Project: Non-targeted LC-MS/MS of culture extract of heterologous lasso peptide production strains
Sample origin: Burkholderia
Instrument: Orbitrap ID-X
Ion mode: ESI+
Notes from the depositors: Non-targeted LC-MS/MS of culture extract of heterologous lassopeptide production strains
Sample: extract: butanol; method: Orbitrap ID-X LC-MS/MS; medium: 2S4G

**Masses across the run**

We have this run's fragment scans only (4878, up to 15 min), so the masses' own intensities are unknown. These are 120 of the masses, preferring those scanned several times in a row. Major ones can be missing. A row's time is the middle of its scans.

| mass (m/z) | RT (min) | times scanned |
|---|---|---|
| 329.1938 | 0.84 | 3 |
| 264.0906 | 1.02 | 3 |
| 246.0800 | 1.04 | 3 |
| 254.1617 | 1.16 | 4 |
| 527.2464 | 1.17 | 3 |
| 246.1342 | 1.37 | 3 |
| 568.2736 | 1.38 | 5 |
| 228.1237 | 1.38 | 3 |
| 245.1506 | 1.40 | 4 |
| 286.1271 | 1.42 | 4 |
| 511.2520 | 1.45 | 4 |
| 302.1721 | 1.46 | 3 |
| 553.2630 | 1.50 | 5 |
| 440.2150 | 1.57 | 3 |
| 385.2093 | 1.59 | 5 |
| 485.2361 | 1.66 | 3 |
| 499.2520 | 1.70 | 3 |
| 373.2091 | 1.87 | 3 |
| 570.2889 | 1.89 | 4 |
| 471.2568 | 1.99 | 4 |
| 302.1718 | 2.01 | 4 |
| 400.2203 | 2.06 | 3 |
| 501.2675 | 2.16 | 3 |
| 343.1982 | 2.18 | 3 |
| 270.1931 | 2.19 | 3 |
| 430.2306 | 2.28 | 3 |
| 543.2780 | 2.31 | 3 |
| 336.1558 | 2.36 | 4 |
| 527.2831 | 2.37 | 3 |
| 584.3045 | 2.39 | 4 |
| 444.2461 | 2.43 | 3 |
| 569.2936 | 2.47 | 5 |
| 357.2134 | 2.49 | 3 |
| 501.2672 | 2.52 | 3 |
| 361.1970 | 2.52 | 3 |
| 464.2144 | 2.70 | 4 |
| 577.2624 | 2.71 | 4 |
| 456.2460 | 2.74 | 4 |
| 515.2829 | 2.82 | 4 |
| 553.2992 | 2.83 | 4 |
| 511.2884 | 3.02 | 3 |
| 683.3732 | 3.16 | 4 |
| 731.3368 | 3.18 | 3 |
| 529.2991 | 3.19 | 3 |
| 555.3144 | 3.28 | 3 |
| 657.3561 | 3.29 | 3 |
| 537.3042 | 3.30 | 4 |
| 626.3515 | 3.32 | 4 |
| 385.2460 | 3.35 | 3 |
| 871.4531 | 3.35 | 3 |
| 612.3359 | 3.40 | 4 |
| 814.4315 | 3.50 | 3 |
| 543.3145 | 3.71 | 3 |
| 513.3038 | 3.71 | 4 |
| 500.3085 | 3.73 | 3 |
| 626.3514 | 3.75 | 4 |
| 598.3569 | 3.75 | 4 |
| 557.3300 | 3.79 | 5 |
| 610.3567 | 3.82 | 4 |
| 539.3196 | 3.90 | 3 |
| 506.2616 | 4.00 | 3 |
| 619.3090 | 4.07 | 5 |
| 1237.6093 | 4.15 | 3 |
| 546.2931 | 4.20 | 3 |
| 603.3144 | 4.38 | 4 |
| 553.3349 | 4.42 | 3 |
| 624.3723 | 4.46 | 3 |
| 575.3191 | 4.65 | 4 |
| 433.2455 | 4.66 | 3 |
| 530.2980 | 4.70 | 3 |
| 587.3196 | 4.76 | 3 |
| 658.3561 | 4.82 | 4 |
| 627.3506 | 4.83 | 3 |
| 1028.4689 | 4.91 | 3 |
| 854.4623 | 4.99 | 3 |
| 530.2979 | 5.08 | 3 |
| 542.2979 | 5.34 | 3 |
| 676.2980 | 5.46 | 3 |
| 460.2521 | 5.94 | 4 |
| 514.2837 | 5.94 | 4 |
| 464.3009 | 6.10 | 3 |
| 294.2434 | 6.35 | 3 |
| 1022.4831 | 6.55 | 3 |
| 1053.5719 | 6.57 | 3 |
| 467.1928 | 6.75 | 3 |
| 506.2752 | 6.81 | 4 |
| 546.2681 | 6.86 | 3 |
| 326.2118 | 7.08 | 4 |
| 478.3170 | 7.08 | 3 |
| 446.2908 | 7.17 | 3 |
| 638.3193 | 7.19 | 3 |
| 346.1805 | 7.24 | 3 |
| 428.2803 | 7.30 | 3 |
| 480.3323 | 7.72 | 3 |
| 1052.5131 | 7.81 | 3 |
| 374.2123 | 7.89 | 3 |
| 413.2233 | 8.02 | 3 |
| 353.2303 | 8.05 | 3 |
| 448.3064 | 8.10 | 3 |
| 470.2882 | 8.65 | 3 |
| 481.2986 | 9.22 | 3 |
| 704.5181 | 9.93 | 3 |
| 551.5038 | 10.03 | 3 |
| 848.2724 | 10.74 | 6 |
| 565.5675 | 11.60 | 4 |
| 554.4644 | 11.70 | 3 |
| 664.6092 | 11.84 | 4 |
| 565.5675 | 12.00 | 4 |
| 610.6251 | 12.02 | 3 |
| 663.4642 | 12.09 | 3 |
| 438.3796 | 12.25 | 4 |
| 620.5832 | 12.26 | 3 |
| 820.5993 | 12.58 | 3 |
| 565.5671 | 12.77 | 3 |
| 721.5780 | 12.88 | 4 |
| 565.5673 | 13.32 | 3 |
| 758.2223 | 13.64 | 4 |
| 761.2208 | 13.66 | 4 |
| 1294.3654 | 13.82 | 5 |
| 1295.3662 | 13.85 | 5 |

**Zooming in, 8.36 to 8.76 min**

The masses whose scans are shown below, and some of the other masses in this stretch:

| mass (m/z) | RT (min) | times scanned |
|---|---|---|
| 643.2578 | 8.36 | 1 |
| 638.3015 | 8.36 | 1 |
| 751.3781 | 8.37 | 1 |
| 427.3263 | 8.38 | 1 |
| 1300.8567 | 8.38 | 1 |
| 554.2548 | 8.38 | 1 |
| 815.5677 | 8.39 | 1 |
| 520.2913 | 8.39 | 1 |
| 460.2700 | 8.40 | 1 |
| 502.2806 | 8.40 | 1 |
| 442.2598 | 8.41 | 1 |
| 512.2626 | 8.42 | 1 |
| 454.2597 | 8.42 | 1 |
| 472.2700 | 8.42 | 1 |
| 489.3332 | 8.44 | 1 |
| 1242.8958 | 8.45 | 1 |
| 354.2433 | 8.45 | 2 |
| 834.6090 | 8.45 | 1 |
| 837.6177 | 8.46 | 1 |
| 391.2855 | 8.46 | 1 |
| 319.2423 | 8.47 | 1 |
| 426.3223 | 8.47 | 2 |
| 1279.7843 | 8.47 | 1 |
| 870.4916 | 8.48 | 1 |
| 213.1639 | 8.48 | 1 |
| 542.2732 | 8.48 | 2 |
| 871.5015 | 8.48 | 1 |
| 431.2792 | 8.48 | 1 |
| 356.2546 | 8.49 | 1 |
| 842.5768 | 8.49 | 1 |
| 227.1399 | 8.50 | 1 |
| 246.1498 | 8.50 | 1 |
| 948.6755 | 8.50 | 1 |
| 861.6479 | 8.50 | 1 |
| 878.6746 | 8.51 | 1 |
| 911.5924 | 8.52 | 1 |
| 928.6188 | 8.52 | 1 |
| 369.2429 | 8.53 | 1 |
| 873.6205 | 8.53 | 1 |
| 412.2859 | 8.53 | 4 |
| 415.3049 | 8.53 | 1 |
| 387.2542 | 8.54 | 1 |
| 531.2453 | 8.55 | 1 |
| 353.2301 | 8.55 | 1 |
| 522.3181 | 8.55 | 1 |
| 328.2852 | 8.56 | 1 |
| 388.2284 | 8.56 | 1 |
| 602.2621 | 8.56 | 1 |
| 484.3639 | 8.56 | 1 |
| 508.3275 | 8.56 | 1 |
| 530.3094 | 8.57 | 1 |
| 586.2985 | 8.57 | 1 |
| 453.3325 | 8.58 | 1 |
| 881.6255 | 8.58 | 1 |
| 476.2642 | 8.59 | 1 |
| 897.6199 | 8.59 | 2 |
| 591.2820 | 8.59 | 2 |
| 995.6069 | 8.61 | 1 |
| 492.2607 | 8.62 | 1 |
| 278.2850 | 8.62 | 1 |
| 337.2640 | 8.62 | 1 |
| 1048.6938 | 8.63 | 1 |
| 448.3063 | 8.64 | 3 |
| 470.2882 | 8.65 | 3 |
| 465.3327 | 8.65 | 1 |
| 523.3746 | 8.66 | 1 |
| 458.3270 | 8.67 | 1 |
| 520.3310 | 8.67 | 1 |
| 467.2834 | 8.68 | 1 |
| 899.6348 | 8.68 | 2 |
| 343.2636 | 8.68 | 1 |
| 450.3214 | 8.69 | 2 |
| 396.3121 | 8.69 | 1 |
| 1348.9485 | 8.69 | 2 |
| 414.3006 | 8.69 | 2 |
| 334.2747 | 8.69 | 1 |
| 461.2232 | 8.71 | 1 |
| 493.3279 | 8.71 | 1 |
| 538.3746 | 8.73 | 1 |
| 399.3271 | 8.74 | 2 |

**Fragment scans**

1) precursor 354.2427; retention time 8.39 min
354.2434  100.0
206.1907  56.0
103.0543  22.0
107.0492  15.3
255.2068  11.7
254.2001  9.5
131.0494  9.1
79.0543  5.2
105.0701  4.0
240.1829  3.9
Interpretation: Ion formula C23H32NO2+; adduct and structure open. (p = 0.99).
Fragment ions: m/z 79.0543 C6H7+ | m/z 103.0543 C8H7+ | m/z 105.0701 C8H9+ | m/z 107.0492 C7H7O+ | m/z 131.0494 C9H7O+ | m/z 206.1907 C14H24N+ | m/z 354.2434 C23H32NO2+ (precursor)

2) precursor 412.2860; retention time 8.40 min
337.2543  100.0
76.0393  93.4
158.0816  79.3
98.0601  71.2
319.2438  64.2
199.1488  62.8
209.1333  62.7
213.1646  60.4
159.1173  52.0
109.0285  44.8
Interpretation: Likely formula C26H41NO5 ([M+H-2H2O]+, ion C26H38NO3+). (p = 0.89). Likely class: Steroids and steroid derivatives.
Fragment ions: m/z 76.0393 C2H6NO2+ | m/z 98.0601 C5H8NO+ | m/z 109.0285 C6H5O2+ | m/z 158.0816 C7H12NO3+ | m/z 159.1173 C12H15+ | m/z 199.1488 C15H19+ | m/z 209.1333 C16H17+ | m/z 213.1646 C16H21+

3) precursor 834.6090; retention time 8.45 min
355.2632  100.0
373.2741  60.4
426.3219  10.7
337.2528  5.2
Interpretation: Ion formula C48H84NO10+; adduct and structure open. (p = 0.95).
Fragment ions: m/z 337.2528 C24H33O+ | m/z 355.2632 C24H35O2+ | m/z 373.2741 C24H37O3+ | m/z 426.3219 C24H44NO5+

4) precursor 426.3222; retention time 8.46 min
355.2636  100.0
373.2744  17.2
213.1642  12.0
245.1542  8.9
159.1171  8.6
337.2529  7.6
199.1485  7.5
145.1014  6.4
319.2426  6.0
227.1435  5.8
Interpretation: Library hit: cholic acid; C24H40O5; [M+NH4]+; CC(CCC(=O)O)C1CCC2C3C(O)CC4CC(O)CCC4(C)C3CC(O)C12C.
Fragment ions: m/z 145.1014 C11H13+ | m/z 159.1171 C12H15+ | m/z 199.1485 C15H19+ | m/z 213.1642 C16H21+ | m/z 227.1435 C16H19O+ | m/z 337.2529 C24H33O+ | m/z 355.2636 C24H35O2+ | m/z 373.2744 C24H37O3+

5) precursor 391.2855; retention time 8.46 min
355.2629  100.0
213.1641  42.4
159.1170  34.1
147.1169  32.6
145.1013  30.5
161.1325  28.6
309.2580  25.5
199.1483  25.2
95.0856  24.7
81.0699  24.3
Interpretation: Comes out with scan 4, and together they fit one molecule, C24H40O5, as [M+NH4]+ there and [M+H-H2O]+ here. So this ion is probably C24H39O4+.
Fragment ions: m/z 81.0699 C6H9+ | m/z 95.0856 C7H11+ | m/z 145.1013 C11H13+ | m/z 147.1169 C11H15+ | m/z 159.1170 C12H15+ | m/z 161.1325 C12H17+ | m/z 199.1483 C15H19+ | m/z 213.1641 C16H21+ | m/z 309.2580 C23H33+ | m/z 355.2629 C24H35O2+
Structure candidates, most likely first: CC(CCC(=O)O)C1CCC2C3CC(=O)C4CC(O)CCC4(C)C3CCC12C as [M+H]+ 0.16 | 3beta,7beta-Dihydroxychol-5-en-24-oic Acid, CC(CCC(=O)O)C1CCC2C3C(O)C=C4CC(O)CCC4(C)C3CCC12C as [M+H]+ 0.06 | Muricholic acid, CC(CCC(=O)O)C1CCC2C3C(O)C(O)C4CC(O)CCC4(C)C3CCC12C as [M+H-H2O]+ 0.04 | 12alpha-hydroxy-3-oxo-5beta-cholan-24-oate, CC(CCC(=O)O)C1CCC2C3CCC4CC(=O)CCC4(C)C3CC(O)C12C as [M+H]+ 0.04 | not listed 0.70

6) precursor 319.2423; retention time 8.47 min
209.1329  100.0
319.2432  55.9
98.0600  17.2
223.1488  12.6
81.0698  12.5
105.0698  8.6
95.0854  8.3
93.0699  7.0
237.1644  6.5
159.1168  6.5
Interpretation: Best ion formula, uncertain: C24H31+. Possibly formed in the source. (p = 0.86).
Fragment ions: m/z 81.0698 C6H9+ | m/z 93.0699 C7H9+ | m/z 95.0854 C7H11+ | m/z 105.0698 C8H9+ | m/z 159.1168 C12H15+ | m/z 209.1329 C16H17+ | m/z 223.1488 C17H19+ | m/z 237.1644 C18H21+ | m/z 319.2432 C24H31+ (precursor)

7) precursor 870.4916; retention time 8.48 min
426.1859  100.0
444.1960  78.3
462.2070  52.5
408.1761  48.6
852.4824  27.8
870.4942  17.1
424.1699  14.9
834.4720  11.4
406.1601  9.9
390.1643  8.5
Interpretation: Precursor loses H2O to 852.4824, 2 H2O to 834.4720.

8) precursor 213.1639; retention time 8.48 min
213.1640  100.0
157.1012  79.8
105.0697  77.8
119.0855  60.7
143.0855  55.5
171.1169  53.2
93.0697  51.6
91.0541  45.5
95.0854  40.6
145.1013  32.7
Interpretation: Precursor loses C3H6 to 171.1169, C4H8 to 157.1012, C5H8 to 145.1013. Fragments with one fitting formula: 171.1169 C13H15+, 157.1012 C12H13+, 145.1013 C11H13+, 143.0855 C11H11+, 119.0855 C9H11+, 105.0697 C8H9+, 95.0854 C7H11+, 93.0697 C7H9+, 91.0541 C7H7+. Possible markers: 91.0541 (benzyl or tropylium).

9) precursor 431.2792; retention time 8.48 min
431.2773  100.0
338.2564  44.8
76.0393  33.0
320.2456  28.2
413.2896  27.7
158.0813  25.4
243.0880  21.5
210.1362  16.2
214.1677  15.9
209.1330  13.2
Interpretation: Elutes with scan 4, and together they fit one molecule, C24H40O5, as [M+NH4]+ there and [M+Na]+ here. Without that clue: Fragments with one fitting formula: 158.0813 C7H12NO3+, 76.0393 C2H6NO2+.

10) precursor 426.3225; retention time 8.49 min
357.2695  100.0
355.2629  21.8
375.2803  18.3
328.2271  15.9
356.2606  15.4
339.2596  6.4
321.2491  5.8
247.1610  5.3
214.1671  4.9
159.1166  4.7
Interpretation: Ion formula C24H44NO5+; adduct and structure open.

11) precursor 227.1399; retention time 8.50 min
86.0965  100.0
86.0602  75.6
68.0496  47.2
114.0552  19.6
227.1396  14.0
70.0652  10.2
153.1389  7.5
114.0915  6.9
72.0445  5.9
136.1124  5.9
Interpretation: cyclo(L-Leu-L-4-Hyp), C11H18N2O3, [M+H]+, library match (level 2). SMILES CC(C)CC1NC(=O)C2CC(O)CN2C1=O Regioisomers cannot be ruled out by MS2. Belongs to Organic acids and derivatives / Carboxylic acids and derivatives.
Fragment ions: m/z 68.0496 C4H6N+ | m/z 70.0652 C4H8N+ | m/z 72.0445 C3H6NO+ | m/z 86.0602 C4H8NO+ | m/z 86.0965 C5H12N+ | m/z 114.0552 C5H8NO2+ | m/z 114.0915 C6H12NO+ | m/z 136.1124 C9H14N+ | m/z 153.1389 C9H17N2+ | m/z 227.1396 C11H19N2O3+ (precursor)

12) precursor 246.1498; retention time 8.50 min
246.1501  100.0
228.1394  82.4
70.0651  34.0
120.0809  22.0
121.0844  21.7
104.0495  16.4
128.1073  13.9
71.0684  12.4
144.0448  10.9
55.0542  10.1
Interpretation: Best ion formula, uncertain: C15H20NO2+. (p = 0.78).
Fragment ions: m/z 55.0542 C4H7+ | m/z 70.0651 C4H8N+ | m/z 104.0495 C7H6N+ | m/z 120.0809 C8H10N+ | m/z 128.1073 C7H14NO+ | m/z 144.0448 C9H6NO+ | m/z 228.1394 C15H18NO+ | m/z 246.1501 C15H20NO2+ (precursor)

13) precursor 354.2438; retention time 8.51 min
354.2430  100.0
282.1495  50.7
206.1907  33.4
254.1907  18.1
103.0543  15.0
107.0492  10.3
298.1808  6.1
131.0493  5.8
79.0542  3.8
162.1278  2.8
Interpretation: Ion formula C23H32NO2+; adduct and structure open. A better scan would help confirm this. (p = 0.94).
Fragment ions: m/z 79.0542 C6H7+ | m/z 103.0543 C8H7+ | m/z 107.0492 C7H7O+ | m/z 131.0493 C9H7O+ | m/z 162.1278 C11H16N+ | m/z 206.1907 C14H24N+ | m/z 254.1907 C18H24N+ | m/z 282.1495 C18H20NO2+ | m/z 298.1808 C19H24NO2+ | m/z 354.2430 C23H32NO2+ (precursor)

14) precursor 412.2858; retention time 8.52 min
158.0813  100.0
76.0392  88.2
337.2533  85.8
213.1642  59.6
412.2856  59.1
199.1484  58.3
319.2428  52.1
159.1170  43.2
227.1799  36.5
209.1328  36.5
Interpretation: Ion formula C26H38NO3+; adduct and structure open. Possibly formed in the source. (p = 0.99).
Fragment ions: m/z 76.0392 C2H6NO2+ | m/z 158.0813 C7H12NO3+ | m/z 159.1170 C12H15+ | m/z 199.1484 C15H19+ | m/z 209.1328 C16H17+ | m/z 213.1642 C16H21+ | m/z 227.1799 C17H23+ | m/z 319.2428 C24H31+ | m/z 337.2533 C24H33O+ | m/z 412.2856 C26H38NO3+ (precursor)

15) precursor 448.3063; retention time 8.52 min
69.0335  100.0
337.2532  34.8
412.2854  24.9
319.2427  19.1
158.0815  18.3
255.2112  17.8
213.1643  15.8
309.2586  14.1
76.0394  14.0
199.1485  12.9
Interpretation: Ion formula C26H42NO5+; adduct and structure open. (p = 1.00). Likely class: Steroids and steroid derivatives.
Fragment ions: m/z 69.0335 C4H5O+ | m/z 76.0394 C2H6NO2+ | m/z 158.0815 C7H12NO3+ | m/z 199.1485 C15H19+ | m/z 213.1643 C16H21+ | m/z 255.2112 C19H27+ | m/z 309.2586 C23H33+ | m/z 319.2427 C24H31+ | m/z 337.2532 C24H33O+ | m/z 412.2854 C26H38NO3+

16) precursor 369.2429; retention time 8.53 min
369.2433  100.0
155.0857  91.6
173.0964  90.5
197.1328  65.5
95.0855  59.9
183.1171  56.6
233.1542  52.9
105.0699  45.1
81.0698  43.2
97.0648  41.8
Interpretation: Ion formula C24H33O3+; adduct and structure open. (p = 0.99). Likely class: Steroids and steroid derivatives.
Fragment ions: m/z 81.0698 C6H9+ | m/z 95.0855 C7H11+ | m/z 97.0648 C6H9O+ | m/z 105.0699 C8H9+ | m/z 155.0857 C12H11+ | m/z 173.0964 C12H13O+ | m/z 183.1171 C14H15+ | m/z 197.1328 C15H17+ | m/z 233.1542 C15H21O2+ | m/z 369.2433 C24H33O3+ (precursor)
Structure candidates, most likely first: 12alpha-hydroxy-3-oxochola-4,6-dien-24-oate, CC(CCC(=O)O)C1CCC2C3C=CC4=CC(=O)CCC4(C)C3CC(O)C12C as [M+H-H2O]+ 0.23 | CC1C2C3C=CC4=CC(=O)CCC4(C)C3CCC2(C)C2(CCC(=O)O2)C1C as [M+H]+ 0.04 | CC(C=CC(=O)O)C1CCC2C3C=CC4=CC(=O)CCC4(C)C3CCC12C as [M+H]+ 0.04 | CC(CCC(=O)O)C1CCC2C3C(=O)C=C4C=C(O)CCC4(C)C3CCC12C as [M+H-H2O]+ 0.03 | not listed 0.66

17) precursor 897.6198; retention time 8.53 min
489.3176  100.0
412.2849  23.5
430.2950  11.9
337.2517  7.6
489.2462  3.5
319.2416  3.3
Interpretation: Best ion formula, uncertain: C52H85N2O10+. Another ion of the same compound would help confirm this. (p = 0.87).
Fragment ions: m/z 337.2517 C24H33O+ | m/z 412.2849 C26H38NO3+ | m/z 430.2950 C26H40NO4+

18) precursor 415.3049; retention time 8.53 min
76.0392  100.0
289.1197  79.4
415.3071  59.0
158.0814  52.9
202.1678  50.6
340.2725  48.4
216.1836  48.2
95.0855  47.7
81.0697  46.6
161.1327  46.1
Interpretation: Precursor loses C2H5NO2 to 340.2725. Fragments with one fitting formula: 161.1327 C12H17+, 158.0814 C7H12NO3+, 95.0855 C7H11+, 81.0697 C6H9+, 76.0392 C2H6NO2+.

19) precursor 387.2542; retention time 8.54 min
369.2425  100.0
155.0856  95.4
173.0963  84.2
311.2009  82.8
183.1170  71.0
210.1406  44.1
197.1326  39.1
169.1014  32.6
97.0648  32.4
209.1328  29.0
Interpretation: Ion formula C24H35O4+; adduct and structure open. (p = 1.00). Likely class: Steroids and steroid derivatives.
Fragment ions: m/z 97.0648 C6H9O+ | m/z 155.0856 C12H11+ | m/z 169.1014 C13H13+ | m/z 173.0963 C12H13O+ | m/z 183.1170 C14H15+ | m/z 197.1326 C15H17+ | m/z 209.1328 C16H17+ | m/z 210.1406 C16H18+• | m/z 311.2009 C21H27O2+ | m/z 369.2425 C24H33O3+
Structure candidates, most likely first: 12alpha-hydroxy-3-oxochola-4,6-dien-24-oate, CC(CCC(=O)O)C1CCC2C3C=CC4=CC(=O)CCC4(C)C3CC(O)C12C as [M+H]+ 0.30 | 7alpha,12alpha-dihydroxy-3-oxochol-4-en-24-oate, CC(CCC(=O)O)C1CCC2C3C(O)CC4=CC(=O)CCC4(C)C3CC(O)C12C as [M+H-H2O]+ 0.05 | not listed 0.65

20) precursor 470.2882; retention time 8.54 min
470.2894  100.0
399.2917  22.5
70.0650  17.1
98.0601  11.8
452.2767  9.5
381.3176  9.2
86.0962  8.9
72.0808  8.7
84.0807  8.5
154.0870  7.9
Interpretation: Ion formula C26H41NNaO5+; adduct and structure open. Another ion of the same compound would help confirm this. (p = 0.98).
Fragment ions: m/z 70.0650 C4H8N+ | m/z 72.0808 C4H10N+ | m/z 84.0807 C5H10N+ | m/z 86.0962 C5H12N+ | m/z 98.0601 C5H8NO+ | m/z 154.0870 C8H12NO2+ | m/z 452.2767 C26H39NNaO4+ | m/z 470.2894 C26H41NNaO5+ (precursor)

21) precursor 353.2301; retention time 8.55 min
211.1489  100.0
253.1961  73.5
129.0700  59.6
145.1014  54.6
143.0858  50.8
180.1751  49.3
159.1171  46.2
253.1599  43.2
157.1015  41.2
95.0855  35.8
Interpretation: Best ion formula, uncertain: C20H33O5+. (p = 0.72).
Fragment ions: m/z 95.0855 C7H11+ | m/z 129.0700 C10H9+ | m/z 143.0858 C11H11+ | m/z 145.1014 C11H13+ | m/z 157.1015 C12H13+ | m/z 159.1171 C12H15+ | m/z 253.1599 C18H21O+ | m/z 253.1961 C19H25+

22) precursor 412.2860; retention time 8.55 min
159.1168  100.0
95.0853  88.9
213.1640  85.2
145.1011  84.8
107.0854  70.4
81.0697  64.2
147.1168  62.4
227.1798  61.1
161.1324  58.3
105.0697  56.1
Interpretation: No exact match. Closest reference: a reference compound, CC12CCC(O)CC1=CCC1C2CCC2(C)C(Nc3cc(C(=O)O)ccc3O)CCC12 ([M+H]+ 426.2639), shifted by -13.9793 (+H2 -O). That gives C26H37NO3 ([M+H]+). The scaffold is a hypothesis.
Fragment ions: m/z 81.0697 C6H9+ | m/z 95.0853 C7H11+ | m/z 105.0697 C8H9+ | m/z 107.0854 C8H11+ | m/z 145.1011 C11H13+ | m/z 147.1168 C11H15+ | m/z 159.1168 C12H15+ | m/z 161.1324 C12H17+ | m/z 213.1640 C16H21+ | m/z 227.1798 C17H23+

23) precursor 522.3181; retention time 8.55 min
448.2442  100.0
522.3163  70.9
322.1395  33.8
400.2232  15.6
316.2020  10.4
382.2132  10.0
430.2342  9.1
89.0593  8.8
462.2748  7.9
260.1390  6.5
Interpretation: Fragments with one fitting formula: 89.0593 C4H9O2+. Formula candidates: C27H44N3O7+ 0.25.

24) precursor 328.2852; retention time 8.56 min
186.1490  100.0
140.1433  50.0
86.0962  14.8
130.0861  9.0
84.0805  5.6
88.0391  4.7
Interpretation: Likely formula C19H37NO3 ([M+H]+, ion C19H38NO3+). (p = 0.74).
Fragment ions: m/z 84.0805 C5H10N+ | m/z 86.0962 C5H12N+ | m/z 88.0391 C3H6NO2+ | m/z 130.0861 C6H12NO2+ | m/z 140.1433 C9H18N+ | m/z 186.1490 C10H20NO2+

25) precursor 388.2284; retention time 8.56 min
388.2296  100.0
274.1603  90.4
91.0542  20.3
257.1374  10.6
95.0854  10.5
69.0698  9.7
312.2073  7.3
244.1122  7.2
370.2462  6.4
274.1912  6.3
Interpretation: Formula candidates: C26H30NO2+ 0.72. Under C26H30NO2+: fragment formulas: 274.1603 C20H20N+, 244.1122 C18H14N+, 95.0854 C7H11+, 91.0542 C7H7+, 69.0698 C5H9+.

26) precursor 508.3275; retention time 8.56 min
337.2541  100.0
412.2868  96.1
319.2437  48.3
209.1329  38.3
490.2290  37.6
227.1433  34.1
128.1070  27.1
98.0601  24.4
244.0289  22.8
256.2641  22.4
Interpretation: Likely formula C28H45NO7 ([M+H]+, ion C28H46NO7+).

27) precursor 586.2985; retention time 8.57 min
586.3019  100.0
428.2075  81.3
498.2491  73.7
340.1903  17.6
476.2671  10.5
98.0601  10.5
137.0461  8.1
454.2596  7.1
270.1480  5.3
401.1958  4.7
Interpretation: Likely formula C30H45NO9 ([M+Na]+, ion C30H45NNaO9+). Another ion of the same compound would help confirm this. (p = 0.78).
Fragment ions: m/z 98.0601 C5H8NO+ | m/z 270.1480 C17H20NO2+ | m/z 340.1903 C21H26NO3+ | m/z 401.1958 C23H29O6+ | m/z 428.2075 C24H30NO6+ | m/z 454.2596 C27H36NO5+ | m/z 498.2491 C28H36NO7+ | m/z 586.3019 C30H45NNaO9+ (precursor)

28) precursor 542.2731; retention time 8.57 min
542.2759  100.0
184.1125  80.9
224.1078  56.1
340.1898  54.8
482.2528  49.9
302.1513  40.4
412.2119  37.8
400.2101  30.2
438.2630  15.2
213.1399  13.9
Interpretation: Likely formula C28H41NO8 ([M+Na]+, ion C28H41NNaO8+). (p = 0.75).
Fragment ions: m/z 184.1125 C13H14N+ | m/z 224.1078 C15H14NO+ | m/z 302.1513 C19H21NNaO+ | m/z 400.2101 C21H31NNaO5+ | m/z 412.2119 C24H30NO5+ | m/z 542.2759 C28H41NNaO8+ (precursor)
Structure candidates for C28H41NO8 [M+Na]+, most likely first: Thailanstatin D, CC(=O)OC(C)C=CC(=O)NC1CC(C)C(CC=C(C)C=CC2CC3(CO3)CC(CC(=O)O)O2)OC1C 0.38 | CCN1CC2(COC)CCC(=O)C34C5CC6C(OC)CC(OC(C)=O)(C5C6OC(C)=O)C(C(OC)C23)C14 0.06 | CC(=O)OC(C)C=CC(=O)NC1CC(C)C(CC=C(C)C=CC2OC(CC=O)CC3(CO3)C2O)OC1C 0.04 | not listed 0.52

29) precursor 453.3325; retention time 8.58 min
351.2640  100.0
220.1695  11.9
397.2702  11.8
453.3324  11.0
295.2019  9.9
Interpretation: Precursor loses C4H8 to 397.2702. Formula candidates: C25H45N2O5+ 0.88. The first would be C25H44N2O5 as [M+H]+. Under C25H45N2O5+: peaks explained: 397.2702 C21H37N2O5+, 351.2640 C20H35N2O3+, 295.2019 C16H27N2O3+, 220.1695 C14H22NO+.

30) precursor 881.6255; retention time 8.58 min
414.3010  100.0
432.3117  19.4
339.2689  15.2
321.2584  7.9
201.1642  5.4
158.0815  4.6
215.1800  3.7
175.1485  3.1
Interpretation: Ion formula C52H85N2O9+; adduct and structure open. Another ion of the same compound would help confirm this. (p = 0.97).
Fragment ions: m/z 158.0815 C7H12NO3+ | m/z 201.1642 C15H21+ | m/z 321.2584 C24H33+ | m/z 339.2689 C24H35O+ | m/z 414.3010 C26H40NO3+ | m/z 432.3117 C26H42NO4+

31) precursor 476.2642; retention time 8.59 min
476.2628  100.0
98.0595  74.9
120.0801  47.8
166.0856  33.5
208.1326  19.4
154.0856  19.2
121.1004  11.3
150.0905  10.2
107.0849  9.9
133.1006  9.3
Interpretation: Ion formula C26H38NO7+; adduct and structure open. (p = 0.94).
Fragment ions: m/z 98.0595 C5H8NO+ | m/z 107.0849 C8H11+ | m/z 120.0801 C8H10N+ | m/z 121.1004 C9H13+ | m/z 133.1006 C10H13+ | m/z 150.0905 C9H12NO+ | m/z 154.0856 C8H12NO2+ | m/z 166.0856 C9H12NO2+ | m/z 208.1326 C12H18NO2+ | m/z 476.2628 C26H38NO7+ (precursor)

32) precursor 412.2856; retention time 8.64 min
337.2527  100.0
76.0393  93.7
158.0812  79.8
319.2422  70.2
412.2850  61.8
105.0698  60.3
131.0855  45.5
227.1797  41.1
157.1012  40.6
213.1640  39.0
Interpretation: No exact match. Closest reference: Glycoursodeoxycholic acid, CC(CCC(=O)NCC(=O)O)C1CCC2C3C(O)CC4CC(O)CCC4(C)C3CCC12C ([M+H-2H2O]+ 414.3003), shifted by -2.0157 (-H2). Ion formula C26H38NO3+. The link is tentative.
Fragment ions: m/z 76.0393 C2H6NO2+ | m/z 105.0698 C8H9+ | m/z 131.0855 C10H11+ | m/z 157.1012 C12H13+ | m/z 158.0812 C7H12NO3+ | m/z 213.1640 C16H21+ | m/z 227.1797 C17H23+ | m/z 319.2422 C24H31+ | m/z 337.2527 C24H33O+ | m/z 412.2850 C26H38NO3+ (precursor)

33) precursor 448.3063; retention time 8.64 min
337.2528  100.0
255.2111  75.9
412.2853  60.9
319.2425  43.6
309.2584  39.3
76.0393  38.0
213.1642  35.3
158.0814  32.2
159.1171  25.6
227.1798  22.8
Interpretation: Ion formula C26H42NO5+; adduct and structure open. (p = 1.00).
Fragment ions: m/z 76.0393 C2H6NO2+ | m/z 158.0814 C7H12NO3+ | m/z 159.1171 C12H15+ | m/z 213.1642 C16H21+ | m/z 227.1798 C17H23+ | m/z 255.2111 C19H27+ | m/z 309.2584 C23H33+ | m/z 319.2425 C24H31+ | m/z 337.2528 C24H33O+ | m/z 412.2853 C26H38NO3+

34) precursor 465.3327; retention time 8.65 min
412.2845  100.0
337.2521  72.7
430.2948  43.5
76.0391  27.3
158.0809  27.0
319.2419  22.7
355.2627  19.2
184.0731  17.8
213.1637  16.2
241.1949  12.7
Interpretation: Ion formula C26H45N2O5+; adduct and structure open. (p = 0.99). Likely class: Steroids and steroid derivatives.
Fragment ions: m/z 76.0391 C2H6NO2+ | m/z 158.0809 C7H12NO3+ | m/z 213.1637 C16H21+ | m/z 241.1949 C18H25+ | m/z 319.2419 C24H31+ | m/z 337.2521 C24H33O+ | m/z 355.2627 C24H35O2+ | m/z 412.2845 C26H38NO3+ | m/z 430.2948 C26H40NO4+
Structure candidates for C26H41NO5 [M+NH4]+, most likely first: CC(CCC(=O)NCC(=O)O)C1CCC2C3C(O)C=C4CC(O)CCC4(C)C3CCC12C 0.37 | not listed 0.63

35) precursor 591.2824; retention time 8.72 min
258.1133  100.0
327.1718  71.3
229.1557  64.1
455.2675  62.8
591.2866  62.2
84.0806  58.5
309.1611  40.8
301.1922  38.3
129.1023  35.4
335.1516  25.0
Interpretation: Fragments with one fitting formula: 129.1023 C6H13N2O+, 84.0806 C5H10N+. Possible markers: 84.0806 (lysine or pipecolate immonium).

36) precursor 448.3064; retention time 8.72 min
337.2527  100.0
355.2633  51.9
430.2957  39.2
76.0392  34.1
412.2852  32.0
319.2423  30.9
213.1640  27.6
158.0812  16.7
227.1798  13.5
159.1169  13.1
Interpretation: Ion formula C26H42NO5+; adduct and structure open. (p = 1.00).
Fragment ions: m/z 76.0392 C2H6NO2+ | m/z 158.0812 C7H12NO3+ | m/z 159.1169 C12H15+ | m/z 213.1640 C16H21+ | m/z 227.1798 C17H23+ | m/z 319.2423 C24H31+ | m/z 337.2527 C24H33O+ | m/z 355.2633 C24H35O2+ | m/z 412.2852 C26H38NO3+ | m/z 430.2957 C26H40NO4+

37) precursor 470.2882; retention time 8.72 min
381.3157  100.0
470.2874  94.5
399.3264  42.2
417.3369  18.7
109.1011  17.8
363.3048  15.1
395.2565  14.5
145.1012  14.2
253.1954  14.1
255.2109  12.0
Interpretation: Ion formula C26H41NNaO5+; adduct and structure open. Another ion of the same compound would help confirm this.

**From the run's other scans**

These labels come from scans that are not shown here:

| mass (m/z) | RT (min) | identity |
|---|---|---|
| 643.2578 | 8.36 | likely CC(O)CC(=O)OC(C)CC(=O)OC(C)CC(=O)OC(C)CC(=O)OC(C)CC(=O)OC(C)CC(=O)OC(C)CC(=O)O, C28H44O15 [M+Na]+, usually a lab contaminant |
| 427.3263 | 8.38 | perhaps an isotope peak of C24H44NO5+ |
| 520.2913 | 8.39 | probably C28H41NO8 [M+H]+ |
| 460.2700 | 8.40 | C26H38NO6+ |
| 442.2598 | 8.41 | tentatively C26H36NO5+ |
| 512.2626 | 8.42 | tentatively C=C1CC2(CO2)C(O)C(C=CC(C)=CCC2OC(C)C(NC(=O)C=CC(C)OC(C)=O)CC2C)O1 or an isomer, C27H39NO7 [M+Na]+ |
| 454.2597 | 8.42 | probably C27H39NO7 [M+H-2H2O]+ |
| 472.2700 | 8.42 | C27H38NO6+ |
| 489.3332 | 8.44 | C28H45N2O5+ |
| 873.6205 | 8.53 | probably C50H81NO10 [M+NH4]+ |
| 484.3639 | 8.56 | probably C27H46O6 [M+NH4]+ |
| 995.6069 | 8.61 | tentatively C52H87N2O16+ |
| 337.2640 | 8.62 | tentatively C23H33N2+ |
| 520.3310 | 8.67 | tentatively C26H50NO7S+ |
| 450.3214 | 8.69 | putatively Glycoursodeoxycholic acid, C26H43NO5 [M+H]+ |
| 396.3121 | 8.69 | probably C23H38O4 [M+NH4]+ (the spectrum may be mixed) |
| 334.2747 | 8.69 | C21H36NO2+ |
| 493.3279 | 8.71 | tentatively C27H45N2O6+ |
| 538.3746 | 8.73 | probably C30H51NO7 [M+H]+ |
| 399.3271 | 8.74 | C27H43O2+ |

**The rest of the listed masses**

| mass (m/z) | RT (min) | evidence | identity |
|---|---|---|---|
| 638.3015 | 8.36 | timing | probably [M+NH4]+ of the molecule that gives 643.2578 (C28H44O15), usually a lab contaminant |
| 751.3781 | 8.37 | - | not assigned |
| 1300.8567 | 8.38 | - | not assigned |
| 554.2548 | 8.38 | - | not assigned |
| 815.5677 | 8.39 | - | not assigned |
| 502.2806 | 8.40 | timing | probably [M+H-H2O]+ of the molecule that gives 520.2913 (C28H41NO8) |
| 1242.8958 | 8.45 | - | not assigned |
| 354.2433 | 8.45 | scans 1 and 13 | C23H32NO2+ |
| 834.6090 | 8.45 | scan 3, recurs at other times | C48H84NO10+ (perhaps background, or a peak's tail) |
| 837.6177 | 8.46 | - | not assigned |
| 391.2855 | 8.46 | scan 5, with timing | probably [M+H-H2O]+ of the molecule that gives 426.3223 (putatively cholic acid) |
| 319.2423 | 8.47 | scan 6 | tentatively C24H31+ |
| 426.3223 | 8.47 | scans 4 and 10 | putatively cholic acid, C24H40O5 [M+NH4]+ |
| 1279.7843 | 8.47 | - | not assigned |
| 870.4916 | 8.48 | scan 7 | not assigned |
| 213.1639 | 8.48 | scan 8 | not assigned |
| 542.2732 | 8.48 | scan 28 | probably C28H41NO8 [M+Na]+ |
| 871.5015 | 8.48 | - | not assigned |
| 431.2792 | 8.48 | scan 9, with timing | probably [M+Na]+ of the molecule that gives 426.3223 (putatively cholic acid) |
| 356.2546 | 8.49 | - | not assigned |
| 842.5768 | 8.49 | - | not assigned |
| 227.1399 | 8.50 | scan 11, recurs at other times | putatively cyclo(L-Leu-L-4-Hyp) or an isomer, C11H18N2O3 [M+H]+ (perhaps background, or a peak's tail) |
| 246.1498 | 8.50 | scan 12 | tentatively C15H20NO2+ |
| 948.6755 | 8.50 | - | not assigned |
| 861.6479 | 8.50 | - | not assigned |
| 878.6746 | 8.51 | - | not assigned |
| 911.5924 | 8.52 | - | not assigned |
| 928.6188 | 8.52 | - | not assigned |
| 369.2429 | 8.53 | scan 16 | C24H33O3+ |
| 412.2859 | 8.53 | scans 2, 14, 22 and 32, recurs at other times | probably C26H41NO5 [M+H-2H2O]+ (perhaps background, or a peak's tail) |
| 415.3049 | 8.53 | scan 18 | not assigned |
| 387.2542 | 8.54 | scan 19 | C24H35O4+ |
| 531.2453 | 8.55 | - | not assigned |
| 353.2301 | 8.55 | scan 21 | tentatively C20H33O5+ |
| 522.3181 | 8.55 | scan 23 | not assigned |
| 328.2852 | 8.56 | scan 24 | probably C19H37NO3 [M+H]+ |
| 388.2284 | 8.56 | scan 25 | not assigned |
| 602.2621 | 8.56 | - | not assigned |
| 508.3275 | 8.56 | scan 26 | probably C28H45NO7 [M+H]+ |
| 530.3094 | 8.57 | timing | probably [M+Na]+ of the molecule that gives 508.3275 (C28H45NO7) |
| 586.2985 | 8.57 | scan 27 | probably C30H45NO9 [M+Na]+ |
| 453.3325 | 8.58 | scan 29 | not assigned |
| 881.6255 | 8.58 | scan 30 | probably C52H85N2O9+ |
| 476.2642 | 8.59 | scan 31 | C26H38NO7+ |
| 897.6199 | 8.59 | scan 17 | tentatively C52H85N2O10+ |
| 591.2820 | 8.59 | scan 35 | not assigned |
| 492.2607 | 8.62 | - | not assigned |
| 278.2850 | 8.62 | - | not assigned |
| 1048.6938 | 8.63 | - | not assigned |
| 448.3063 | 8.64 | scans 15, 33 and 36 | C26H42NO5+ |
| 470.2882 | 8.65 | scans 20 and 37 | probably C26H41NNaO5+ |
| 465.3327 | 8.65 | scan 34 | C26H45N2O5+ |
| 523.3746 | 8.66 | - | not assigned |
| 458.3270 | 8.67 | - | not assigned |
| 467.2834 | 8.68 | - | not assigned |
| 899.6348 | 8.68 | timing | probably [2M+H]+ of the molecule that gives 450.3214 (putatively Glycoursodeoxycholic acid) |
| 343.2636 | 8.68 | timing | probably [M+H-2H2O]+ of the molecule that gives 396.3121 (C23H38O4) |
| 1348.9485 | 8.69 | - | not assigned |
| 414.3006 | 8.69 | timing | probably [M+H-2H2O]+ of the molecule that gives 450.3214 (putatively Glycoursodeoxycholic acid) |
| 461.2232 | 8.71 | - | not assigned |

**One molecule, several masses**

- At 8.36 min, 2 masses probably come from one molecule, likely CC(O)CC(=O)OC(C)CC(=O)OC(C)CC(=O)OC(C)CC(=O)OC(C)CC(=O)OC(C)CC(=O)OC(C)CC(=O)O (C28H44O15), usually a lab contaminant: 643.2578 [M+Na]+ and 638.3015 [M+NH4]+.
- At 8.39 min, 2 masses probably come from one molecule, C28H41NO8: 520.2913 [M+H]+ and 502.2806 [M+H-H2O]+.
- At 8.47 min, 3 masses probably come from one molecule, putatively cholic acid (C24H40O5): 426.3223 [M+NH4]+, 431.2792 [M+Na]+ and 391.2855 [M+H-H2O]+.
- At 8.56 min, 2 masses probably come from one molecule, C28H45NO7: 508.3275 [M+H]+ and 530.3094 [M+Na]+.
- At 8.69 min, 3 masses probably come from one molecule, putatively Glycoursodeoxycholic acid (C26H43NO5): 450.3214 [M+H]+, 414.3006 [M+H-2H2O]+ and 899.6348 [2M+H]+.
- At 8.69 min, 2 masses probably come from one molecule, C23H38O4: 396.3121 [M+NH4]+ and 343.2636 [M+H-2H2O]+.